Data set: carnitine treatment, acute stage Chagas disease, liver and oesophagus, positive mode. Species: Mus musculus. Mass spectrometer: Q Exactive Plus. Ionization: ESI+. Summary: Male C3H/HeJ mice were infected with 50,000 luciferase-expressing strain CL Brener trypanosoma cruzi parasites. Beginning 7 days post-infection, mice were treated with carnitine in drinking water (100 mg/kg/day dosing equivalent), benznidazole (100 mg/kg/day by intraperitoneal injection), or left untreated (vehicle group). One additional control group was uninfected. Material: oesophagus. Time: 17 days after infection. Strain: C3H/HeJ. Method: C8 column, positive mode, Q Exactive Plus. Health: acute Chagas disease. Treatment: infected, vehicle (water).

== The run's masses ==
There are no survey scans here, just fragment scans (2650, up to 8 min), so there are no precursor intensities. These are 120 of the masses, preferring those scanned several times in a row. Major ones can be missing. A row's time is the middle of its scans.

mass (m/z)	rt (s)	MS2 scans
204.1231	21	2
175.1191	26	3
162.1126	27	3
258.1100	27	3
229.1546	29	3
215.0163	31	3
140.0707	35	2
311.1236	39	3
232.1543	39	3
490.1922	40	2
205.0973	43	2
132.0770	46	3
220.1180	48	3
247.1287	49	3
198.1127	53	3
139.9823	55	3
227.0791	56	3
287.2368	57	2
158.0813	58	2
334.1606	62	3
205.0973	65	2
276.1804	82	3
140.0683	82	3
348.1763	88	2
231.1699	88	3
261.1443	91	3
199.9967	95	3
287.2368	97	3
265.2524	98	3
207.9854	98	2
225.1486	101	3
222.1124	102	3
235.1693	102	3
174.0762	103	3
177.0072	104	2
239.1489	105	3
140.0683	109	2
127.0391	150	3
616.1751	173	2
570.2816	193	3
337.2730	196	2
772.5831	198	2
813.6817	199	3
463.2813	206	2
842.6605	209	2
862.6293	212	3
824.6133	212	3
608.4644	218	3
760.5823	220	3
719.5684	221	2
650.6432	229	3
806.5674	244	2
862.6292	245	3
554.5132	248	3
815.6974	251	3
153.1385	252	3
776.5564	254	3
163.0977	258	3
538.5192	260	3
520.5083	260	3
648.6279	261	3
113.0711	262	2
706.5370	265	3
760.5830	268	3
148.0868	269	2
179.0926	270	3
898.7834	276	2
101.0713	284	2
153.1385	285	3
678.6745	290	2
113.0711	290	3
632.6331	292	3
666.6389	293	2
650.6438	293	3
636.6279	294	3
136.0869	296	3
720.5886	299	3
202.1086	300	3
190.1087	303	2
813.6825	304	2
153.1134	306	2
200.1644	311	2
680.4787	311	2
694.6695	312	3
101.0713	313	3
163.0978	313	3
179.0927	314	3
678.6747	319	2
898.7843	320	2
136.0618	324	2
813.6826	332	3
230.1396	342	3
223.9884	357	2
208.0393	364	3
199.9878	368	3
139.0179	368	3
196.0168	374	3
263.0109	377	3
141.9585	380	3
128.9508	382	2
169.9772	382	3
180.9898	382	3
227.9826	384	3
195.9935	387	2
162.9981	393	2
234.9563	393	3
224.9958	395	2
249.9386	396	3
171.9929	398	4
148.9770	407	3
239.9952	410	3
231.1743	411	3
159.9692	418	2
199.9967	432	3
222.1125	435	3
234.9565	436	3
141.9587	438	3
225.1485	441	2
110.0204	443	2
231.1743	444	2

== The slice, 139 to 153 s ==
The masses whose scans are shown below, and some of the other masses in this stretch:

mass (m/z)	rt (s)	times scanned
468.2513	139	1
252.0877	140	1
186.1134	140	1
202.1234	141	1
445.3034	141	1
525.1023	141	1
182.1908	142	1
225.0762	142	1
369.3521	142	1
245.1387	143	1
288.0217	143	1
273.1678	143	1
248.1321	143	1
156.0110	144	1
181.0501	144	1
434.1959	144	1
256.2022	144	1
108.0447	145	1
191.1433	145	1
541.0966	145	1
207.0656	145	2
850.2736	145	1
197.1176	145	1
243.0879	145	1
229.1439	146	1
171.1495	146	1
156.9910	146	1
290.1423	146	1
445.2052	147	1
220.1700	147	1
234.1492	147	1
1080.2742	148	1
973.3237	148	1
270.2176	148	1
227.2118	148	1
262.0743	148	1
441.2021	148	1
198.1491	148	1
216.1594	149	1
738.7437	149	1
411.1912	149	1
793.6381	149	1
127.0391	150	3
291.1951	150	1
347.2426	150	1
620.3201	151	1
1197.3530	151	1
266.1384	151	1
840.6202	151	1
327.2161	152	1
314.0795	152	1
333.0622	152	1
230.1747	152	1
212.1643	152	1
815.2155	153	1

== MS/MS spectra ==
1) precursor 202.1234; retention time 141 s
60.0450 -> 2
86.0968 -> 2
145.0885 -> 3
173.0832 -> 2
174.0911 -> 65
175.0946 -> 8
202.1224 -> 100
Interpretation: [M+H]+ of C13H15NO; best candidate, uncertain: 6-ethoxy-2,4-dimethylquinoline, CCOc1ccc2nc(C)cc(C)c2c1. Confidence 0.67. Class: Quinolines and derivatives.
Assigned peaks: 174.0911 C11H12NO+; 202.1224 precursor
Possible structures for C13H15NO [M+H]+ (probability): 6-ethoxy-2,4-dimethylquinoline, CCOc1ccc2nc(C)cc(C)c2c1 (0.67); not listed (0.33)

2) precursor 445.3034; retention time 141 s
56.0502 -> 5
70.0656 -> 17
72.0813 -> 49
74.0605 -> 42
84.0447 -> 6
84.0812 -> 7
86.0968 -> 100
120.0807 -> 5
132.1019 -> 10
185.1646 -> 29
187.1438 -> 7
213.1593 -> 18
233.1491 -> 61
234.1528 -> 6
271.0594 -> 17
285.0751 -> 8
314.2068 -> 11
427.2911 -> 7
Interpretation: Likely formula C21H40N4O6 ([M+H]+, ion C21H41N4O6+). Confidence 0.98.
Assigned peaks: 56.0502 C3H6N+; 70.0656 C4H8N+; 72.0813 C4H10N+; 74.0605 C3H8NO+; 84.0447 C4H6NO+; 84.0812 C5H10N+; 86.0968 C5H12N+; 120.0807 C8H10N+; 132.1019 C6H14NO2+; 185.1646 C10H21N2O+; 187.1438 C9H19N2O2+; 213.1593 C11H21N2O2+; 233.1491 C10H21N2O4+; 314.2068 C15H28N3O4+; 427.2911 C21H39N4O5+

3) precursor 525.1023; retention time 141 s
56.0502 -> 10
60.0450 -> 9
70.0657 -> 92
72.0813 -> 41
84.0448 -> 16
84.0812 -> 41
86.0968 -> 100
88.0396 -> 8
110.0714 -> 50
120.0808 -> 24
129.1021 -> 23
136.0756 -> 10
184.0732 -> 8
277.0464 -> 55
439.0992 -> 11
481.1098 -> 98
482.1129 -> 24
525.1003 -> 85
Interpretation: Small ions: 120.0808 C8H10N+, 110.0714 C5H8N3+, 88.0396 C3H6NO2+, 86.0968 C5H12N+, 84.0812 C5H10N+, 84.0448 C4H6NO+, 72.0813 C4H10N+, 70.0657 C4H8N+, 60.0450 C2H6NO+, 56.0502 C3H6N+. Often a marker: 120.0808 (phenylalanine immonium), 110.0714 (histidine immonium), 84.0812 (lysine or pipecolate immonium); isomers are possible.

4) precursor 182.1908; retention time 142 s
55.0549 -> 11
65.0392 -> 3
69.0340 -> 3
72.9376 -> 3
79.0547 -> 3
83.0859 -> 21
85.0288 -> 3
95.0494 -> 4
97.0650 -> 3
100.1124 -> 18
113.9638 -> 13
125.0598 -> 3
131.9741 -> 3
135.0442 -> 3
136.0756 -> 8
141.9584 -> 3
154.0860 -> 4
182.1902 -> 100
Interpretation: Tentative composition C12H24N+.

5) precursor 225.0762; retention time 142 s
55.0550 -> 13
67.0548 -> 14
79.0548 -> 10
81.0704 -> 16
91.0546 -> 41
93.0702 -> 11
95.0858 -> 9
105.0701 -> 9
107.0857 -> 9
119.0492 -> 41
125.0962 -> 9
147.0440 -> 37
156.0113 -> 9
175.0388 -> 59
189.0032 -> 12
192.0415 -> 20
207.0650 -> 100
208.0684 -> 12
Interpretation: [M+H]+ of C11H12O5; best candidate, uncertain: Sinapic acid, COc1cc(C=CC(=O)O)cc(OC)c1O. Confidence 0.53. Class: Cinnamic acids and derivatives.
Assigned peaks: 55.0550 C4H7+; 67.0548 C5H7+; 79.0548 C6H7+; 81.0704 C6H9+; 91.0546 C7H7+; 93.0702 C7H9+; 95.0858 C7H11+; 105.0701 C8H9+; 107.0857 C8H11+; 119.0492 C8H7O+; 125.0962 C8H13O+; 147.0440 C9H7O2+; 175.0388 C10H7O3+; 192.0415 C10H8O4+•; 207.0650 C11H11O4+
Possible structures for C11H12O5 [M+H]+ (probability): Sinapic acid, COc1cc(C=CC(=O)O)cc(OC)c1O (0.53); not listed (0.47)

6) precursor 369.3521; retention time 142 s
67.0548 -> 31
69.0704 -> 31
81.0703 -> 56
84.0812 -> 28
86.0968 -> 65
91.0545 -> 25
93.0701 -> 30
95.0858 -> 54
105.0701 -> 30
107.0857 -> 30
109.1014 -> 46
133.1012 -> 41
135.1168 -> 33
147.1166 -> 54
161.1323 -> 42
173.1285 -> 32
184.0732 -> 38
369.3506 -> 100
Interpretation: Small ions: 161.1323 C12H17+, 147.1166 C11H15+, 135.1168 C10H15+, 133.1012 C10H13+, 109.1014 C8H13+, 107.0857 C8H11+, 105.0701 C8H9+, 95.0858 C7H11+, 93.0701 C7H9+, 91.0545 C7H7+, 86.0968 C5H12N+, 84.0812 C5H10N+, 81.0703 C6H9+, 69.0704 C5H9+, 67.0548 C5H7+. Often a marker: 91.0545 (benzyl or tropylium), 84.0812 (lysine or pipecolate immonium); isomers are possible.

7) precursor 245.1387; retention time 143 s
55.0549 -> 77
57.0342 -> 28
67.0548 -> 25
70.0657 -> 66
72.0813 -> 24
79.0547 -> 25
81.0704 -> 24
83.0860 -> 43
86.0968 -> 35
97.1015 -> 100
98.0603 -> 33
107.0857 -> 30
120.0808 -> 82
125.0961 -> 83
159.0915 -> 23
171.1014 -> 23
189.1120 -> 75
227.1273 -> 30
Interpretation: Losses from the precursor: C6H10O5 to 83.0860. Small ions: 159.0915 C10H11N2+, 120.0808 C8H10N+, 107.0857 C8H11+, 98.0603 C5H8NO+, 97.1015 C7H13+, 86.0968 C5H12N+, 83.0860 C6H11+, 81.0704 C6H9+, 79.0547 C6H7+, 72.0813 C4H10N+, 70.0657 C4H8N+, 67.0548 C5H7+, 57.0342 C3H5O+, 55.0549 C4H7+. Often a marker: 159.0915 (tryptophan immonium), 120.0808 (phenylalanine immonium), 86.0968 (leucine or isoleucine immonium); isomers are possible.

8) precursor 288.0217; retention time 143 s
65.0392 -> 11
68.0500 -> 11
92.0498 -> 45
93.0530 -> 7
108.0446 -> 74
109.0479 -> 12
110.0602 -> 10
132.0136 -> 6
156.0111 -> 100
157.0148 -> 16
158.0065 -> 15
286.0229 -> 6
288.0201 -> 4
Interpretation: Small ions: 108.0446 C6H6NO+, 68.0500 C4H6N+, 65.0392 C5H5+.

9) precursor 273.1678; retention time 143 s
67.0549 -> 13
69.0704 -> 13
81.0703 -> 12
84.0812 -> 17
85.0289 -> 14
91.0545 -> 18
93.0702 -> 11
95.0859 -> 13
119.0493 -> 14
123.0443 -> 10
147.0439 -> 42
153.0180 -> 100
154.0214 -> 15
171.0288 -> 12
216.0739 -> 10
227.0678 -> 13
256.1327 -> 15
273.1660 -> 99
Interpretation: Small ions: 95.0859 C7H11+, 93.0702 C7H9+, 91.0545 C7H7+, 84.0812 C5H10N+, 81.0703 C6H9+, 69.0704 C5H9+, 67.0549 C5H7+. Often a marker: 91.0545 (benzyl or tropylium), 84.0812 (lysine or pipecolate immonium); isomers are possible.

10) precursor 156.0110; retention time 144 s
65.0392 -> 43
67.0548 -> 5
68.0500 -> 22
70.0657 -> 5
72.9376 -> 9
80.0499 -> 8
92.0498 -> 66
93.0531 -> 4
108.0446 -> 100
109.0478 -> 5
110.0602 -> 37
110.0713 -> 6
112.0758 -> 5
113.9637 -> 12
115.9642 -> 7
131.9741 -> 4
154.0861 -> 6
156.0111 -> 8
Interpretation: [M+H-H2O]+ of C6H7NO3S, probably Sulfanilic acid, Nc1ccc(S(=O)(=O)O)cc1. Confidence 0.78.
Assigned peaks: 65.0392 C5H5+; 68.0500 C4H6N+; 80.0499 C5H6N+; 92.0498 C6H6N+; 108.0446 C6H6NO+; 113.9637 C3NO2S+; 156.0111 precursor
Possible structures for C6H7NO3S [M+H-H2O]+ (probability): Sulfanilic acid, Nc1ccc(S(=O)(=O)O)cc1 (0.78); 6-iminocyclohexa-1,4-diene-1-sulfonic acid, N=C1C=CCC=C1S(=O)(=O)O (0.07); 1H-azepine-3-sulfonic acid, O=S(=O)(O)C1=CNC=CC=C1 (0.04); not listed (0.11)

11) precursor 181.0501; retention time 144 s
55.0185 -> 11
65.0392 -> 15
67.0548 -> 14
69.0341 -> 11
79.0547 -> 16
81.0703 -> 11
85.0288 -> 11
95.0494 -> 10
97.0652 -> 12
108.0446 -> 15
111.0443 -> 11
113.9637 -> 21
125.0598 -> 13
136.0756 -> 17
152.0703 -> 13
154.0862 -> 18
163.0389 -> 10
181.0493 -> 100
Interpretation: Losses from the precursor: H2O to 163.0389, C3H2O3 to 95.0494. Small ions: 111.0443 C6H7O2+, 108.0446 C6H6NO+, 95.0494 C6H7O+, 85.0288 C4H5O2+, 79.0547 C6H7+, 69.0341 C4H5O+, 67.0548 C5H7+, 65.0392 C5H5+, 55.0185 C3H3O+.

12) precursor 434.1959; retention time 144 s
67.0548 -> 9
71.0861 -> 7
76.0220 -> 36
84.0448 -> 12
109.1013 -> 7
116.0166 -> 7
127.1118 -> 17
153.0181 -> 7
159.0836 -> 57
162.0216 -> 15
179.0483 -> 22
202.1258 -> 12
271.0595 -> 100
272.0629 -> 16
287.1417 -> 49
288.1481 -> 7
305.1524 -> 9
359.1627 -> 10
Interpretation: Likely formula C18H31N3O7S ([M+H]+, ion C18H32N3O7S+). A better scan would help confirm this. Confidence 0.79.
Assigned peaks: 67.0548 C5H7+; 71.0861 C5H11+; 76.0220 C2H6NS+; 84.0448 C4H6NO+; 109.1013 C8H13+; 116.0166 C4H6NOS+; 127.1118 C8H15O+; 153.0181 C7H5O4+; 159.0836 C8H15OS+; 179.0483 C5H11N2O3S+; 202.1258 C10H20NOS+; 271.0595 C7H15N2O7S+; 287.1417 C13H23N2O3S+; 305.1524 C13H25N2O4S+; 359.1627 C16H27N2O5S+
Possible structures for C18H31N3O7S [M+H]+ (probability): CCCCCC(=O)CCSCC(NC(=O)CCC(N)C(=O)O)C(=O)NCC(=O)O (in silico) (0.15); CCCCCC(CC=O)SCC(NC(=O)CCC(N)C(=O)O)C(=O)NCC(=O)O (0.03); not listed (0.82)

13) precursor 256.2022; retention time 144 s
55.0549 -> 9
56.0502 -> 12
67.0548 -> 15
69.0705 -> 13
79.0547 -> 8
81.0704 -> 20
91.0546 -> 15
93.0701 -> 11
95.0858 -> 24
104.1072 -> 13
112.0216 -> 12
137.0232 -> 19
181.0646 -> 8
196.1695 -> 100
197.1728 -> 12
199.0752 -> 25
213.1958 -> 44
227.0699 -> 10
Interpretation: Small ions: 104.1072 C5H14NO+, 95.0858 C7H11+, 93.0701 C7H9+, 91.0546 C7H7+, 81.0704 C6H9+, 79.0547 C6H7+, 69.0705 C5H9+, 67.0548 C5H7+, 56.0502 C3H6N+, 55.0549 C4H7+. Often a marker: 91.0546 (benzyl or tropylium); isomers are possible.

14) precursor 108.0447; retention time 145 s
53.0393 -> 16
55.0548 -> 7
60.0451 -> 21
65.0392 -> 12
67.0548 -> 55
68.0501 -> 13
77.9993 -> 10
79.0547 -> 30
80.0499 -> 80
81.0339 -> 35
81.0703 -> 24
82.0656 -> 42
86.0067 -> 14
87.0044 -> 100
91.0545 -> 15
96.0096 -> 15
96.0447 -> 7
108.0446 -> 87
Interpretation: Ion formula C6H6NO+; adduct and structure open. Possibly formed in the source. Much of the strong signal is not assigned to this ion.

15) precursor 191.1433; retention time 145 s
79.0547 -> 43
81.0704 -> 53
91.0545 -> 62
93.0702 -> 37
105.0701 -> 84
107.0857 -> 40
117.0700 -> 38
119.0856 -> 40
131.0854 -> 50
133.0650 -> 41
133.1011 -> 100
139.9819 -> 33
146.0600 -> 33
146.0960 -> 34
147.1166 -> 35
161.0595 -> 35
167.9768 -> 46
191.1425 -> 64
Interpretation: Candidate ion formulas, none certain: C13H19O+ 0.86. Assuming C13H19O+: fragment formulas: 147.1166 C11H15+, 133.1011 C10H13+, 133.0650 C9H9O+, 131.0854 C10H11+, 119.0856 C9H11+, 117.0700 C9H9+, 107.0857 C8H11+, 105.0701 C8H9+, 93.0702 C7H9+, 91.0545 C7H7+, 81.0704 C6H9+, 79.0547 C6H7+.

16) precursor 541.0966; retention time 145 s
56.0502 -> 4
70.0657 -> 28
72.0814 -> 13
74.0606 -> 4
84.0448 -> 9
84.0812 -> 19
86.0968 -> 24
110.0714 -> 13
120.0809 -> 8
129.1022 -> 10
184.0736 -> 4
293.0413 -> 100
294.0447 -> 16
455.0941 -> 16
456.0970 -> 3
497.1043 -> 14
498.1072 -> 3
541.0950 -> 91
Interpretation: Small ions: 120.0809 C8H10N+, 110.0714 C5H8N3+, 86.0968 C5H12N+, 84.0812 C5H10N+, 84.0448 C4H6NO+, 72.0814 C4H10N+, 70.0657 C4H8N+. Often a marker: 84.0812 (lysine or pipecolate immonium), 70.0657 (proline immonium); isomers are possible. Candidate ion formulas, none certain: C25H16F3N4O7+ 0.17.

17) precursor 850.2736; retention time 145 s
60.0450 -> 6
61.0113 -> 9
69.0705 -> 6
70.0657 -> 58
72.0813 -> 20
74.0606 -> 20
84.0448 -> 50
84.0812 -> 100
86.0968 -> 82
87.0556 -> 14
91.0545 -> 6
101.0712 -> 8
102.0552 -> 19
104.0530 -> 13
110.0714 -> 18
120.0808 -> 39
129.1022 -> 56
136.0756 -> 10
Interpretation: Small ions: 120.0808 C8H10N+, 110.0714 C5H8N3+, 102.0552 C4H8NO2+, 101.0712 C4H9N2O+, 91.0545 C7H7+, 87.0556 C3H7N2O+, 86.0968 C5H12N+, 84.0812 C5H10N+, 84.0448 C4H6NO+, 74.0606 C3H8NO+, 72.0813 C4H10N+, 70.0657 C4H8N+, 69.0705 C5H9+, 60.0450 C2H6NO+. Often a marker: 120.0808 (phenylalanine immonium), 110.0714 (histidine immonium), 86.0968 (leucine or isoleucine immonium); isomers are possible.

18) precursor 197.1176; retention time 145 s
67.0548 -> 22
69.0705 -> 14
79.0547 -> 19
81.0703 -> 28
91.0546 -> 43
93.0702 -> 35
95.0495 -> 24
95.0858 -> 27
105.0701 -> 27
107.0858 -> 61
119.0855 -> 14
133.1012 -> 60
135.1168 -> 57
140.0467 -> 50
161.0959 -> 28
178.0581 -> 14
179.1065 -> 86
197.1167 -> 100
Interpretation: Losses from the precursor: 2 H2O to 161.0959, CH2O2 + H2O to 133.1012. Small ions: 135.1168 C10H15+, 133.1012 C10H13+, 119.0855 C9H11+, 107.0858 C8H11+, 105.0701 C8H9+, 95.0858 C7H11+, 95.0495 C6H7O+, 93.0702 C7H9+, 91.0546 C7H7+, 81.0703 C6H9+, 79.0547 C6H7+, 69.0705 C5H9+, 67.0548 C5H7+. Often a marker: 91.0546 (benzyl or tropylium); isomers are possible.

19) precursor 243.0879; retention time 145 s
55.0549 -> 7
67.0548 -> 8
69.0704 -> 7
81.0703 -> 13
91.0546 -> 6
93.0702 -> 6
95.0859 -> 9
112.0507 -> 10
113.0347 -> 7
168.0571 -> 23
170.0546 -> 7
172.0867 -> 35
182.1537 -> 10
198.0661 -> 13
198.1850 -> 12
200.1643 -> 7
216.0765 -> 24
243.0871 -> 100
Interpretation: [M+H]+ of C12H10N4O2; best candidate, uncertain: lumichrome, Cc1cc2nc3[nH]c(=O)[nH]c(=O)c3nc2cc1C.

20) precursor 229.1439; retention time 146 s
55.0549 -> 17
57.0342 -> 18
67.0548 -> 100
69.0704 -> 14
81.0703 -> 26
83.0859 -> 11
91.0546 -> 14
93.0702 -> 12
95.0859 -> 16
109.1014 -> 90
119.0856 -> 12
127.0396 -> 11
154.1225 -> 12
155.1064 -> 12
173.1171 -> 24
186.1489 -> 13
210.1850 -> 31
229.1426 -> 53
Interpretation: Likely formula C12H20O4 ([M+H]+, ion C12H21O4+). A better scan would help confirm this. Confidence 0.88.
Assigned peaks: 55.0549 C4H7+; 57.0342 C3H5O+; 67.0548 C5H7+; 69.0704 C5H9+; 81.0703 C6H9+; 83.0859 C6H11+; 91.0546 C7H7+; 93.0702 C7H9+; 95.0859 C7H11+; 109.1014 C8H13+; 119.0856 C9H11+; 127.0396 C6H7O3+; 155.1064 C9H15O2+; 173.1171 C9H17O3+; 229.1426 precursor

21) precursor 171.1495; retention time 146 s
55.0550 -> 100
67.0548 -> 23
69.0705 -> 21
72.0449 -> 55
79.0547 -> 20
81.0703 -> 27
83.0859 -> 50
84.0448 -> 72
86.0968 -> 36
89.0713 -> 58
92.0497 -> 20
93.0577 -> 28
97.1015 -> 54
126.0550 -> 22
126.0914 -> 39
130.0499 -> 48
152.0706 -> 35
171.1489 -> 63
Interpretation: Likely formula C9H18N2O ([M+H]+, ion C9H19N2O+). A better scan would help confirm this. Confidence 0.74.
Assigned peaks: 55.0550 C4H7+; 67.0548 C5H7+; 69.0705 C5H9+; 72.0449 C3H6NO+; 79.0547 C6H7+; 81.0703 C6H9+; 83.0859 C6H11+; 84.0448 C4H6NO+; 86.0968 C5H12N+; 89.0713 C3H9N2O+; 92.0497 C6H6N+; 93.0577 C6H7N+•; 97.1015 C7H13+; 126.0914 C7H12NO+; 171.1489 precursor

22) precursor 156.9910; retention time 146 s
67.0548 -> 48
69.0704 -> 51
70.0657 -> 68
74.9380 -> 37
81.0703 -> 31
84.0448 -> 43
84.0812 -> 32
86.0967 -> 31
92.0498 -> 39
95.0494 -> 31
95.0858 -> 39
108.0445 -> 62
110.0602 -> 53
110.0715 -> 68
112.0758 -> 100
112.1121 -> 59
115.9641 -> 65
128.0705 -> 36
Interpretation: Not annotated.

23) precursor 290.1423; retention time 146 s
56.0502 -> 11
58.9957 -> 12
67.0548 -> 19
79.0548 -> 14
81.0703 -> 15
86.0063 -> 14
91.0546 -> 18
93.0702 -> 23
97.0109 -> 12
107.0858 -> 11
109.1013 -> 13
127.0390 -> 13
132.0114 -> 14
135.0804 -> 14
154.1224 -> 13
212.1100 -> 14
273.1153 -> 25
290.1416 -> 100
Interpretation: Tentative composition C13H24NO4S+. Confidence 0.64.
Assigned peaks: 56.0502 C3H6N+; 58.9957 C2H3S+; 67.0548 C5H7+; 79.0548 C6H7+; 81.0703 C6H9+; 86.0063 C3H4NS+; 91.0546 C7H7+; 93.0702 C7H9+; 97.0109 C5H5S+; 107.0858 C8H11+; 109.1013 C8H13+; 127.0390 C6H7O3+; 132.0114 C4H6NO2S+; 135.0804 C9H11O+; 154.1224 C9H16NO+; 212.1100 C11H18NOS+; 273.1153 C13H21O4S+; 290.1416 precursor

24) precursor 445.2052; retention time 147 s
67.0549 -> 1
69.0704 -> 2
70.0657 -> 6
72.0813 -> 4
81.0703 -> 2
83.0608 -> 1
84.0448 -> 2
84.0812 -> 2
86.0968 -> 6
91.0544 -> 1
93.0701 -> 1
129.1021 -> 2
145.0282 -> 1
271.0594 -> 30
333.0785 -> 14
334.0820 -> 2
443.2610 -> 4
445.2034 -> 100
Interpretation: Small ions: 86.0968 C5H12N+, 84.0812 C5H10N+, 84.0448 C4H6NO+, 72.0813 C4H10N+, 70.0657 C4H8N+, 69.0704 C5H9+. Often a marker: 70.0657 (proline immonium); isomers are possible.

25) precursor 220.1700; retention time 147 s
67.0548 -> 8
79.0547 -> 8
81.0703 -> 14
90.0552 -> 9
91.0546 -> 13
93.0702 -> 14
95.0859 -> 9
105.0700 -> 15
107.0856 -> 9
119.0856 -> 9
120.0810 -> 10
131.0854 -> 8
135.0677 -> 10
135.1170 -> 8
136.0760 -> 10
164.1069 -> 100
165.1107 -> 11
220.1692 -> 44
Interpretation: Small ions: 136.0760 C8H10NO+, 135.1170 C10H15+, 131.0854 C10H11+, 120.0810 C8H10N+, 119.0856 C9H11+, 107.0856 C8H11+, 105.0700 C8H9+, 95.0859 C7H11+, 93.0702 C7H9+, 91.0546 C7H7+, 81.0703 C6H9+, 79.0547 C6H7+, 67.0548 C5H7+. Candidate ion formulas, none certain: C14H22NO+ 0.46.

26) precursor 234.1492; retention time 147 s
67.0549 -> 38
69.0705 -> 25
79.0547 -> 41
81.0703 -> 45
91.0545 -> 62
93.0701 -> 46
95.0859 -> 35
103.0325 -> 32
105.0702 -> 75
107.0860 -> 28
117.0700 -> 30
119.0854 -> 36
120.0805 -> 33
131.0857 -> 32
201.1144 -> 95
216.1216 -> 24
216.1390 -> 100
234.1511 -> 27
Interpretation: Ion formula C14H20NO2+; adduct and structure open. Confidence 0.96.
Assigned peaks: 67.0549 C5H7+; 69.0705 C5H9+; 79.0547 C6H7+; 81.0703 C6H9+; 91.0545 C7H7+; 93.0701 C7H9+; 95.0859 C7H11+; 105.0702 C8H9+; 107.0860 C8H11+; 117.0700 C9H9+; 119.0854 C9H11+; 131.0857 C10H11+; 201.1144 C13H15NO+•; 216.1390 C14H18NO+; 234.1511 precursor

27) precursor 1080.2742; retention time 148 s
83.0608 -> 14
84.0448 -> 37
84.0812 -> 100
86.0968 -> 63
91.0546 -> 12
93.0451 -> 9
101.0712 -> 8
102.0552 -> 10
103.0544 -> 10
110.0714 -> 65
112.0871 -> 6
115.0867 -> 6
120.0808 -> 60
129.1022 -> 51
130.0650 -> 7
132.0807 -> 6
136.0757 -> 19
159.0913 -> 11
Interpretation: Small ions: 159.0913 C10H11N2+, 132.0807 C9H10N+, 130.0650 C9H8N+, 120.0808 C8H10N+, 115.0867 C5H11N2O+, 112.0871 C5H10N3+, 110.0714 C5H8N3+, 103.0544 C8H7+, 102.0552 C4H8NO2+, 101.0712 C4H9N2O+, 93.0451 C5H5N2+, 91.0546 C7H7+, 86.0968 C5H12N+, 84.0812 C5H10N+, 84.0448 C4H6NO+, 83.0608 C4H7N2+. Often a marker: 120.0808 (phenylalanine immonium), 110.0714 (histidine immonium), 86.0968 (leucine or isoleucine immonium); isomers are possible.

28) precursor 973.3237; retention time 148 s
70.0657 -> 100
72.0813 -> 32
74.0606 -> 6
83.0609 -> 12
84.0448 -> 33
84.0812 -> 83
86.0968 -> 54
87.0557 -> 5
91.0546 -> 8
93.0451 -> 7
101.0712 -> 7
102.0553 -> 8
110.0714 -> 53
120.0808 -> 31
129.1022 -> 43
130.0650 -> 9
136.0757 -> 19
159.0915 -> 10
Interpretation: Small ions: 159.0915 C10H11N2+, 130.0650 C9H8N+, 120.0808 C8H10N+, 110.0714 C5H8N3+, 102.0553 C4H8NO2+, 101.0712 C4H9N2O+, 93.0451 C5H5N2+, 91.0546 C7H7+, 87.0557 C3H7N2O+, 86.0968 C5H12N+, 84.0812 C5H10N+, 84.0448 C4H6NO+, 83.0609 C4H7N2+, 74.0606 C3H8NO+, 72.0813 C4H10N+, 70.0657 C4H8N+. Often a marker: 120.0808 (phenylalanine immonium), 110.0714 (histidine immonium), 86.0968 (leucine or isoleucine immonium); isomers are possible.

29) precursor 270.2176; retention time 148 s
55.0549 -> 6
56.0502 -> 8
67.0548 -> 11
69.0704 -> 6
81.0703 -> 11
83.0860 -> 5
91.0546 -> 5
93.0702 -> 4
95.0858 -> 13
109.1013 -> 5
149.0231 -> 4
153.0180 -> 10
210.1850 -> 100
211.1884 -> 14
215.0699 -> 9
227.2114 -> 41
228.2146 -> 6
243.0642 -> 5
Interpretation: Likely formula C14H27N3O2 ([M+H]+, ion C14H28N3O2+). Confidence 0.86.
Assigned peaks: 55.0549 C4H7+; 56.0502 C3H6N+; 67.0548 C5H7+; 69.0704 C5H9+; 81.0703 C6H9+; 83.0860 C6H11+; 91.0546 C7H7+; 93.0702 C7H9+; 95.0858 C7H11+; 109.1013 C8H13+; 210.1850 C13H24NO+; 227.2114 C13H27N2O+

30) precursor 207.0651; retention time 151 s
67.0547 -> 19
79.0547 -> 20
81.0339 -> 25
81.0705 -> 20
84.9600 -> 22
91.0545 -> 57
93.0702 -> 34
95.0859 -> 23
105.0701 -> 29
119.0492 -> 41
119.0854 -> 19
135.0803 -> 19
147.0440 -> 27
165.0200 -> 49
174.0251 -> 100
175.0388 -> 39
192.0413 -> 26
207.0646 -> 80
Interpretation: Elutes with scan 5, and together they fit one molecule, C11H12O5, as [M+H]+ there and [M+H-H2O]+ here. From this scan alone: Losses from the precursor: CH4O to 175.0388, C2H4O2 to 147.0440. Small ions: 119.0854 C9H11+, 105.0701 C8H9+, 95.0859 C7H11+, 93.0702 C7H9+, 91.0545 C7H7+, 81.0705 C6H9+, 81.0339 C5H5O+, 79.0547 C6H7+, 67.0547 C5H7+. Often a marker: 91.0545 (benzyl or tropylium); isomers are possible.

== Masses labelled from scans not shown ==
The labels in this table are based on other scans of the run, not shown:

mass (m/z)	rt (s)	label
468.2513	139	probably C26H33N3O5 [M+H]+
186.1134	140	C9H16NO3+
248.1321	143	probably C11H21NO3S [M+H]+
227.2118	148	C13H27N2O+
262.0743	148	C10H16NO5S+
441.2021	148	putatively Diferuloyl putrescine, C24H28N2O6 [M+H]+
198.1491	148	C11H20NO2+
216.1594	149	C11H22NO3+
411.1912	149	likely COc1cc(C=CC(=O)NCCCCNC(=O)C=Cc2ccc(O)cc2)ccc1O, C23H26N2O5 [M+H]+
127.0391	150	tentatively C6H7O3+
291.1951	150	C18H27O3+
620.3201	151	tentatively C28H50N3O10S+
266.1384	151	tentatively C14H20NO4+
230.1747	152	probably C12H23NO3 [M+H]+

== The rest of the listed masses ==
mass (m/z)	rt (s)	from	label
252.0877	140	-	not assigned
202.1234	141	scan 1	tentatively 6-ethoxy-2,4-dimethylquinoline, C13H15NO [M+H]+
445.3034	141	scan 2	probably C21H40N4O6 [M+H]+
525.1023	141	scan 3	not assigned
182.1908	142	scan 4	tentatively C12H24N+
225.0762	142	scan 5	tentatively Sinapic acid, C11H12O5 [M+H]+
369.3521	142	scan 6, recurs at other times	not assigned (perhaps background, or a peak's tail)
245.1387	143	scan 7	not assigned
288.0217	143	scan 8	not assigned
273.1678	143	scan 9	not assigned
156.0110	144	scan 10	likely Sulfanilic acid, C6H7NO3S [M+H-H2O]+, usually a lab contaminant
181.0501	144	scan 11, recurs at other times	not assigned (perhaps background, or a peak's tail)
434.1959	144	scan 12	probably C18H31N3O7S [M+H]+
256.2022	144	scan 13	not assigned
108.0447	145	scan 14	probably C6H6NO+ (the spectrum may be mixed)
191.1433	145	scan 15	not assigned
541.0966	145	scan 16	not assigned
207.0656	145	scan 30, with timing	probably [M+H-H2O]+ of the molecule that gives 225.0762 (tentatively Sinapic acid)
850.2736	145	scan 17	not assigned
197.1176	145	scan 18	not assigned
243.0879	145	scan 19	tentatively lumichrome, C12H10N4O2 [M+H]+
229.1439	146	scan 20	probably C12H20O4 [M+H]+
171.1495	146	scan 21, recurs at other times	probably C9H18N2O [M+H]+ (perhaps background, or a peak's tail)
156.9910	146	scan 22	not assigned
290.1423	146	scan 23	tentatively C13H24NO4S+
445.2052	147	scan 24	not assigned
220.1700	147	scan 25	not assigned
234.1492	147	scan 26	C14H20NO2+
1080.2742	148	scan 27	not assigned
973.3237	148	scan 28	not assigned
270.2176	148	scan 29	probably C14H27N3O2 [M+H]+
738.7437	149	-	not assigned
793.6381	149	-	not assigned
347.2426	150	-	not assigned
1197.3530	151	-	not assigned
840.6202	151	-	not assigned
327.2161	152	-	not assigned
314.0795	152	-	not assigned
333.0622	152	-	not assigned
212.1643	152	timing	probably [M+H-H2O]+ of the molecule that gives 230.1747 (C12H23NO3)
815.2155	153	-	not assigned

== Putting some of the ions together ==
- At 142 s, 2 masses probably come from one molecule, tentatively Sinapic acid (C11H12O5): 225.0762 [M+H]+ and 207.0656 [M+H-H2O]+.
- At 152 s, 2 masses probably come from one molecule, C12H23NO3: 230.1747 [M+H]+ and 212.1643 [M+H-H2O]+.